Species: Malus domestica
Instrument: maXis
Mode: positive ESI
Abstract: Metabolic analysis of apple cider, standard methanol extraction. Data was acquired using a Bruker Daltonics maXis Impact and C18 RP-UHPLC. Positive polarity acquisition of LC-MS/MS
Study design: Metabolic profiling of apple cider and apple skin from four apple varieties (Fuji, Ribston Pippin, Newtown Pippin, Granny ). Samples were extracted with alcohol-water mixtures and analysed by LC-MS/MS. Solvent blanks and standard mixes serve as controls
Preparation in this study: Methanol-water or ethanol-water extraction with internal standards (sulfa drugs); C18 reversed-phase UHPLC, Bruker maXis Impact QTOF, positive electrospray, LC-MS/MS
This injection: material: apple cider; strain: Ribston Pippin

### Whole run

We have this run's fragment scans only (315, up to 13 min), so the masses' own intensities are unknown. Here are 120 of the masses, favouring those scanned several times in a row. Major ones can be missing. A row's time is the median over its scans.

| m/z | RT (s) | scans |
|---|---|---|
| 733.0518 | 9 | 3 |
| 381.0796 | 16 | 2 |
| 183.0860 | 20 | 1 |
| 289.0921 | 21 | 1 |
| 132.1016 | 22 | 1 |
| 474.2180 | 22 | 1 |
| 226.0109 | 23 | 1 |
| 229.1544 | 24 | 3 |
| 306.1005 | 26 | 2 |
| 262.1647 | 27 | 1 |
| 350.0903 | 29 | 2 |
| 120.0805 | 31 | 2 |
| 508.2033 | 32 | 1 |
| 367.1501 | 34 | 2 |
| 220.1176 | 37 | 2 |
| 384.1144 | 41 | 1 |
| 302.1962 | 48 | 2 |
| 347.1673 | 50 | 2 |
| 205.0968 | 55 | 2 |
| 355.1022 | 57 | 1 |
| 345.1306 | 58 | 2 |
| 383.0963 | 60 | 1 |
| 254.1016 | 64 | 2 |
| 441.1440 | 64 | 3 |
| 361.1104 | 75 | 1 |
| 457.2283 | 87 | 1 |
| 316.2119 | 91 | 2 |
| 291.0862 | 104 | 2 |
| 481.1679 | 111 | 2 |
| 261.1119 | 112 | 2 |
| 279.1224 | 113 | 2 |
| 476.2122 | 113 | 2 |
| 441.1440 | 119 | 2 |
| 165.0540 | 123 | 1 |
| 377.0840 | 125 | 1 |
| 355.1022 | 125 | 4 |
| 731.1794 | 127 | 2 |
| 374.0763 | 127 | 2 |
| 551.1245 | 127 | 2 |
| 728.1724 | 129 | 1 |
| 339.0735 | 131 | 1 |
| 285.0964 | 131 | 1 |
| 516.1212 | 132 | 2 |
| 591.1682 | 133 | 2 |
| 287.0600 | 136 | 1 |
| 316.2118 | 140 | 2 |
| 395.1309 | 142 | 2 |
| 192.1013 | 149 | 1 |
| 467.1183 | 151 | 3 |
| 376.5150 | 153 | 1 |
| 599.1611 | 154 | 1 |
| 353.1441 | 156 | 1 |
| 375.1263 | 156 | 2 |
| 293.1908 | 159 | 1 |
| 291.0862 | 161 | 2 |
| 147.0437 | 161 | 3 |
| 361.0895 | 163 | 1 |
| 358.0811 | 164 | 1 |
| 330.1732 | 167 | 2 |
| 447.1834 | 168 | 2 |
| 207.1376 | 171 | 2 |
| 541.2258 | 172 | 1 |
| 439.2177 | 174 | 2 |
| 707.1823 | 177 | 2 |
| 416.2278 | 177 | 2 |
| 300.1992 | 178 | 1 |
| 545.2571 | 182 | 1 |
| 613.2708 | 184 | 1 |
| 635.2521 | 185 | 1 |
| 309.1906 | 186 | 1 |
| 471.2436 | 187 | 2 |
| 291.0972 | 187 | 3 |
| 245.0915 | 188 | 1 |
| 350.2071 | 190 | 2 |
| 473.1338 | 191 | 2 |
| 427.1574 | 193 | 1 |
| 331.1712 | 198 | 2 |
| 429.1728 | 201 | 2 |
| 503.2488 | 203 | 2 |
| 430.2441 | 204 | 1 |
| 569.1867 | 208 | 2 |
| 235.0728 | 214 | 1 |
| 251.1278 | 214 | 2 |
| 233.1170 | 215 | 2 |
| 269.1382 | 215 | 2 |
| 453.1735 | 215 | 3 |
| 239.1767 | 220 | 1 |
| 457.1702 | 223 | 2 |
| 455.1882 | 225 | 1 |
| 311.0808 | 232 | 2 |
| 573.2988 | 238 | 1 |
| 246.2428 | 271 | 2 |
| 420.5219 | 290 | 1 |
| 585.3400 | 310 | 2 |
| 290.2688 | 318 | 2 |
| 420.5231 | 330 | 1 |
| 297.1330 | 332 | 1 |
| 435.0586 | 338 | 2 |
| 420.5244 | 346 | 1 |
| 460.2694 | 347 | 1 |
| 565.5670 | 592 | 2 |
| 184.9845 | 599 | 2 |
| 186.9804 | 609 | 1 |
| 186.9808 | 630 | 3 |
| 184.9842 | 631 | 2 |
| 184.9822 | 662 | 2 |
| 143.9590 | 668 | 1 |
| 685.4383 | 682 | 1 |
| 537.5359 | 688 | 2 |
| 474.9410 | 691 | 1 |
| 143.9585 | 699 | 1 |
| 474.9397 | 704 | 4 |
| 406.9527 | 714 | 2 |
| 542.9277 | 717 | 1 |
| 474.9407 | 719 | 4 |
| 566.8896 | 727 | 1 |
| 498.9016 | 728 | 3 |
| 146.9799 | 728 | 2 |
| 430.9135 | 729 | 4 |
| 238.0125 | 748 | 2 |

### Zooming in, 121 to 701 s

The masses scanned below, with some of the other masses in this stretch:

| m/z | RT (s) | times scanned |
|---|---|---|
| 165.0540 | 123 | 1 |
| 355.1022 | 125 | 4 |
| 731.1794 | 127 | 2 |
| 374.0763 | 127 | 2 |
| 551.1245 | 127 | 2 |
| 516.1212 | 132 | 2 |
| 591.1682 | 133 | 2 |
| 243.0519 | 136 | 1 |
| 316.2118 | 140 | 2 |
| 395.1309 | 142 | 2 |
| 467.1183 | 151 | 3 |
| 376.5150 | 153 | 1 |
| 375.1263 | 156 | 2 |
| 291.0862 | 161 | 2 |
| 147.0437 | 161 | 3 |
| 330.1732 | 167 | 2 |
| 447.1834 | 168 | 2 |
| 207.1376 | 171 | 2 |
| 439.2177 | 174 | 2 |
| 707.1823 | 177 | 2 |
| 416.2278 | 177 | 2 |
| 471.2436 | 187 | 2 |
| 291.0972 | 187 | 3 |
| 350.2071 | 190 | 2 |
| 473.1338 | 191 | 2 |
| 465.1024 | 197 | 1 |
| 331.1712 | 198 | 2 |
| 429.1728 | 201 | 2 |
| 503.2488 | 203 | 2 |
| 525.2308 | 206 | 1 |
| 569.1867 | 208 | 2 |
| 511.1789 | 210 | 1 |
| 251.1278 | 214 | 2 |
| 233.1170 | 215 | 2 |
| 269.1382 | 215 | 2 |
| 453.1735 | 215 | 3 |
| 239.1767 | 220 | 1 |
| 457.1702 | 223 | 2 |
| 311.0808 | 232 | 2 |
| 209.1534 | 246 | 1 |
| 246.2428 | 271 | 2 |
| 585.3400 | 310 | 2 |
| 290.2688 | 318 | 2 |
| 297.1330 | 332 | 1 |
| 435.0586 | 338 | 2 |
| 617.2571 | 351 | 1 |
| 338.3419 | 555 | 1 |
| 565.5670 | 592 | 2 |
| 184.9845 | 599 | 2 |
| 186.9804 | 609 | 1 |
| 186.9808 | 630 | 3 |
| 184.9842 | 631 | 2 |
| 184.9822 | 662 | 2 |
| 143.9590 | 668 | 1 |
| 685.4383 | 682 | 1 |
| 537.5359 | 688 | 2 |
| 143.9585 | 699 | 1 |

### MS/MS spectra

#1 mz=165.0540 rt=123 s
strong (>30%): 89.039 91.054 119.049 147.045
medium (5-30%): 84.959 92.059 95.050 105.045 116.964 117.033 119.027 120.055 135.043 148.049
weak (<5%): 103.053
Ion formula probably C9H9O3+. This ion alone may not settle the call.
Peaks: 89.039: C7H5+; 91.054: C7H7+; 117.033: C8H5O+; 119.049: C8H7O+; 147.045: C9H7O2+

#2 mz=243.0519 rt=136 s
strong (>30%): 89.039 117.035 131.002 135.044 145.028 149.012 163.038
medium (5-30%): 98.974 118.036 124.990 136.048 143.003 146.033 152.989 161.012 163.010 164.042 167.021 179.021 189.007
Likely calcium adduct ion: CaC7H13N3O4+.

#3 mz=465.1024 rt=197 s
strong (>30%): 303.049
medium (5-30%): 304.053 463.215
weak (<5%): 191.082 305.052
Composition C21H21O12+; not identified further. Likely class: Flavonoids.
Peaks: 303.049: C15H11O7+

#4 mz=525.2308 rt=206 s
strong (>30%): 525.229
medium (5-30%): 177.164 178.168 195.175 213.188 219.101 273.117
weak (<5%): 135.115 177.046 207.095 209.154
C24H38NaO11+; most likely C24H38O11 as [M+Na]+. No structure assigned. Likely class: Fatty Acyls. This ion alone may not settle the call.
Peaks: 177.164: C13H21+; 195.175: C13H23O+; 219.101: C13H15O3+; 273.117: C9H21O9+; 525.229: C24H38NaO11+ (precursor)

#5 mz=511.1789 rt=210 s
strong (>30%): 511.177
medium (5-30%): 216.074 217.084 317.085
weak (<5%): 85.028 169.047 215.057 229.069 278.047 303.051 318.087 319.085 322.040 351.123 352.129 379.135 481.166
C22H32NaO12+; most likely C22H32O12 as [M+Na]+. No structure assigned.
Peaks: 85.028: C4H5O2+; 169.047: C6H10NaO4+; 216.074: C11H13NaO3+•; 229.069: C8H14NaO6+; 319.085: C9H19O12+; 351.123: C21H19O5+; 379.135: C17H24NaO8+; 481.166: C21H30NaO11+; 511.177: C22H32NaO12+ (precursor)

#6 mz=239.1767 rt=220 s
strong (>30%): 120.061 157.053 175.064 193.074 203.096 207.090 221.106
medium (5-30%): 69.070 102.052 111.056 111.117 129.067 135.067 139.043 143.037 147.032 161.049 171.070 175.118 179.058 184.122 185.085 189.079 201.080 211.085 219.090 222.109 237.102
Small ions: 111.117 C8H15+, 69.070 C5H9+. No formula scored well. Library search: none.

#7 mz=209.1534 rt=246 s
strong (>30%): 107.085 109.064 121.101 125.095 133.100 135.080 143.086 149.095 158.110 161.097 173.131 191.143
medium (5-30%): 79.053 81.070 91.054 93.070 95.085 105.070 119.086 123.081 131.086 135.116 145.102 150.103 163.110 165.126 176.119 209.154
Composition C13H21O2+; not identified further.
Peaks: 79.053: C6H7+; 81.070: C6H9+; 91.054: C7H7+; 93.070: C7H9+; 95.085: C7H11+; 105.070: C8H9+; 107.085: C8H11+; 109.064: C7H9O+; 119.086: C9H11+; 121.101: C9H13+; 123.081: C8H11O+; 125.095: C8H13O+; 131.086: C10H11+; 135.080: C9H11O+; 135.116: C10H15+; 143.086: C11H11+; 145.102: C11H13+; 149.095: C10H13O+; 150.103: C10H14O+•; 161.097: C11H13O+; 165.126: C11H17O+; 173.131: C13H17+; 176.119: C12H16O+•; 191.143: C13H19O+; 209.154: C13H21O2+ (precursor)

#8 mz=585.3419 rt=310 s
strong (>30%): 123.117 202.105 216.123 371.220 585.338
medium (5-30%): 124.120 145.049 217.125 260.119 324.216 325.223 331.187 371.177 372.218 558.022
Small ions: 145.049 C6H9O4+, 123.117 C9H15+. No formula scored well. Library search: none.

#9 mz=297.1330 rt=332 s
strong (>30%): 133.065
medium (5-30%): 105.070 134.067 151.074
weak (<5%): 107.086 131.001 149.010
C15H21O6+; most likely C15H20O6 as [M+H]+. No structure assigned.
Peaks: 105.070: C8H9+; 107.086: C8H11+; 133.065: C9H9O+; 151.074: C9H11O2+

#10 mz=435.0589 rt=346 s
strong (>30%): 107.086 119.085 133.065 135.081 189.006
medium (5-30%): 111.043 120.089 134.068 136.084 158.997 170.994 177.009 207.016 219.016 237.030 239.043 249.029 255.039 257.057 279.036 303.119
Small ions: 135.081 C9H11O+, 119.085 C9H11+. No formula scored well. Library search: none.

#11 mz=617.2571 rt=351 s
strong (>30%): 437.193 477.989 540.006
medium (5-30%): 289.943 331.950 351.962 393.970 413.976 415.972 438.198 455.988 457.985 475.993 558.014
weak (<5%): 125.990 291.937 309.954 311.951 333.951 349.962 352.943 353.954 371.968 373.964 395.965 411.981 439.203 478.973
Ion formula probably C30H42NaO12+. This scan alone may not settle the call. Much of the strong signal is not assigned to this ion.

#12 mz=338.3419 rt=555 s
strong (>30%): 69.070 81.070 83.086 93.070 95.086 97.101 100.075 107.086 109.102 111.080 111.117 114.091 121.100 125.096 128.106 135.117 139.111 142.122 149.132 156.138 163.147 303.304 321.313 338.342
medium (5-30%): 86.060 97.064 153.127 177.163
C22H44NO+; most likely C22H43NO as [M+H]+. No structure assigned. Likely class: Fatty Acyls.
Peaks: 69.070: C5H9+; 81.070: C6H9+; 83.086: C6H11+; 86.060: C4H8NO+; 93.070: C7H9+; 95.086: C7H11+; 97.064: C6H9O+; 97.101: C7H13+; 100.075: C5H10NO+; 107.086: C8H11+; 109.102: C8H13+; 111.080: C7H11O+; 111.117: C8H15+; 114.091: C6H12NO+; 121.100: C9H13+; 125.096: C8H13O+; 128.106: C7H14NO+; 135.117: C10H15+; 139.111: C9H15O+; 142.122: C8H16NO+; 149.132: C11H17+; 153.127: C10H17O+; 156.138: C9H18NO+; 163.147: C12H19+; 177.163: C13H21+; 303.304: C22H39+; 321.313: C22H41O+; 338.342: C22H44NO+ (precursor)

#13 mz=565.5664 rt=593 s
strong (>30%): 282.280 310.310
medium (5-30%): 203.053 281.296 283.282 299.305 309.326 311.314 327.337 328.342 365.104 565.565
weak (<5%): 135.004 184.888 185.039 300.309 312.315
[M+H]+ of C36H72N2O2; probably N-[2-(hexadecanoylamino)ethyl]octadecanamide, CCCCCCCCCCCCCCCCCC(=O)NCCNC(=O)CCCCCCCCCCCCCCC or a near isomer.
Peaks: 282.280: C18H36NO+; 299.305: C18H39N2O+; 309.326: C20H41N2+; 310.310: C20H40NO+; 327.337: C20H43N2O+; 565.565: C36H73N2O2+ (precursor)

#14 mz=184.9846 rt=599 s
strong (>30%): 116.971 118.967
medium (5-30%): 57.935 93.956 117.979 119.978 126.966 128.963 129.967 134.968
Likely inorganic or metal-containing ion.

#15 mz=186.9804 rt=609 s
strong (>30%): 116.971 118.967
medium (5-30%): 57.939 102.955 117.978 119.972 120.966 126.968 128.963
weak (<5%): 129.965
Likely inorganic or metal-containing ion.

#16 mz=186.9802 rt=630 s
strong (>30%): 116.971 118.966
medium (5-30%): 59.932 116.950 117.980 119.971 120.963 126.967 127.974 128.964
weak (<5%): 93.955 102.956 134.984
Likely inorganic or metal-containing ion.

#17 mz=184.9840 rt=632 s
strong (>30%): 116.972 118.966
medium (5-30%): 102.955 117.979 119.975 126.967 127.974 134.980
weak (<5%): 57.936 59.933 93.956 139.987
Likely inorganic or metal-containing ion.

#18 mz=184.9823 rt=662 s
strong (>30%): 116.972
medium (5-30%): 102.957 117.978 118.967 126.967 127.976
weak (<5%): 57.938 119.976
Likely inorganic or metal-containing ion.

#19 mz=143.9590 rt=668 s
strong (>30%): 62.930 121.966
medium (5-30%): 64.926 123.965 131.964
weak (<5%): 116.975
Likely inorganic or metal-containing ion.

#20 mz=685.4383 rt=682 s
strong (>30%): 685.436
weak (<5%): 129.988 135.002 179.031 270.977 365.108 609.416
Ion formula probably C42H63NaO4P+. This ion alone may not settle the call.

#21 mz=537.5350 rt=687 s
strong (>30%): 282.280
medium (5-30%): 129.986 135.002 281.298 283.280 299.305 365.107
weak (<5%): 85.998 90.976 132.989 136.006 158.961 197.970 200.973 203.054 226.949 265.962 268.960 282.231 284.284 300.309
Composition C34H69N2O2+; not identified further. This scan alone may not settle the call.

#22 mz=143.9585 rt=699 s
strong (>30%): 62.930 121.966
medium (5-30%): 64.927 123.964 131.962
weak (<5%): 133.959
Likely inorganic or metal-containing ion.

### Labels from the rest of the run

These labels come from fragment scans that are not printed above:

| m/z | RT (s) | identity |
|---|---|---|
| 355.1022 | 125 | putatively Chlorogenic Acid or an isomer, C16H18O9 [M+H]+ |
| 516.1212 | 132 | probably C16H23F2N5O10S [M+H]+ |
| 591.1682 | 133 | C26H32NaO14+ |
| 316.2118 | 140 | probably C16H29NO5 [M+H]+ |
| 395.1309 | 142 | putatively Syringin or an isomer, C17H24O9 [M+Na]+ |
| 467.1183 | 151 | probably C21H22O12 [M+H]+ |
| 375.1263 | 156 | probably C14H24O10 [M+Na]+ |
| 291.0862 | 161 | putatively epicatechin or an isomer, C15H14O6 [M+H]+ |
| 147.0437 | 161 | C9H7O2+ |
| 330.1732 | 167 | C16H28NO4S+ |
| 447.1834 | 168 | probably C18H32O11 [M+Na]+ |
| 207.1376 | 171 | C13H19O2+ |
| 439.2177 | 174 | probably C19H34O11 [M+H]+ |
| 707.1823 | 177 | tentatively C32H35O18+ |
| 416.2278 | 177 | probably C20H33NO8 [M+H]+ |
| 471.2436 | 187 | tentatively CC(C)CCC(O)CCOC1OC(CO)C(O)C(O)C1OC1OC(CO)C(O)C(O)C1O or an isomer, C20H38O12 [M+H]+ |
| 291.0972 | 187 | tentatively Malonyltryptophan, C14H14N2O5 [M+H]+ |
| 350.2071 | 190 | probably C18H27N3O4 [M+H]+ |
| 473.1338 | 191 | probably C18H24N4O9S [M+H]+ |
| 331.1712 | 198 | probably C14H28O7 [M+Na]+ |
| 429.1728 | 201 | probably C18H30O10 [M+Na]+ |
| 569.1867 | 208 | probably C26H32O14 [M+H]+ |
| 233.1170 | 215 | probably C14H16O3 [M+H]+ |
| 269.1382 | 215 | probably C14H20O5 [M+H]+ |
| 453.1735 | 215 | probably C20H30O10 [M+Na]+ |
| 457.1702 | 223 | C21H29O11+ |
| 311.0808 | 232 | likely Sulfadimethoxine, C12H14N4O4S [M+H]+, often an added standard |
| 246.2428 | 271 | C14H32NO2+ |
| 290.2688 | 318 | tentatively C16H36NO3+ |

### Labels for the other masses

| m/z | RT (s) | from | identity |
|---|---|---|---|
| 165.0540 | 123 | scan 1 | tentatively C9H9O3+ |
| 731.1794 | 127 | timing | probably [2M+Na]+ of the molecule that gives 355.1022 (putatively Chlorogenic Acid or an isomer) |
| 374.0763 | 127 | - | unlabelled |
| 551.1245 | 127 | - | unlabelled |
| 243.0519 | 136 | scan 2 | probably a calcium adduct ion |
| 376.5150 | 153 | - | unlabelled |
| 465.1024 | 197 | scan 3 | C21H21O12+ |
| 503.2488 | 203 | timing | probably [M+H]+ of the molecule that gives 525.2308 (C24H38O11) |
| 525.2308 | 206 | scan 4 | probably C24H38O11 [M+Na]+ |
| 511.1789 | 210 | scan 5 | probably C22H32O12 [M+Na]+ |
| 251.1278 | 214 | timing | probably [M+H-H2O]+ of the molecule that gives 269.1382 (C14H20O5) |
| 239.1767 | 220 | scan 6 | unlabelled |
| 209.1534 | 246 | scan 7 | C13H21O2+ |
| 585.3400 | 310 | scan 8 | unlabelled |
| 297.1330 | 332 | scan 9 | probably C15H20O6 [M+H]+ |
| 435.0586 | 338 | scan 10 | unlabelled |
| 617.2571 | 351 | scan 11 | tentatively C30H42NaO12+ (the spectrum may be mixed) |
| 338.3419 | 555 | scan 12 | probably C22H43NO [M+H]+ |
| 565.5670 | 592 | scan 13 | likely N-[2-(hexadecanoylamino)ethyl]octadecanamide or an isomer, C36H72N2O2 [M+H]+, usually a lab contaminant |
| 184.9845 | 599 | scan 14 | probably an inorganic or metal-containing ion |
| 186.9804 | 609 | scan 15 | probably an inorganic or metal-containing ion |
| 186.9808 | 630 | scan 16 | probably an inorganic or metal-containing ion |
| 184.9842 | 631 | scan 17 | probably an inorganic or metal-containing ion |
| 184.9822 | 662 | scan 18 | probably an inorganic or metal-containing ion |
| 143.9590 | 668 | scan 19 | probably an inorganic or metal-containing ion |
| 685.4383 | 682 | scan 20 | tentatively C42H63NaO4P+ |
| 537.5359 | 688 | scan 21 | probably C34H69N2O2+ |
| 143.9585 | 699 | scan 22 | probably an inorganic or metal-containing ion |

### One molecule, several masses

- At 125 s, 2 masses probably come from one molecule, putatively Chlorogenic Acid or an isomer (C16H18O9): 355.1022 [M+H]+ and 731.1794 [2M+Na]+.
- At 206 s, 2 masses probably come from one molecule, C24H38O11: 525.2308 [M+Na]+ and 503.2488 [M+H]+.
- At 215 s, 2 masses probably come from one molecule, C14H20O5: 269.1382 [M+H]+ and 251.1278 [M+H-H2O]+.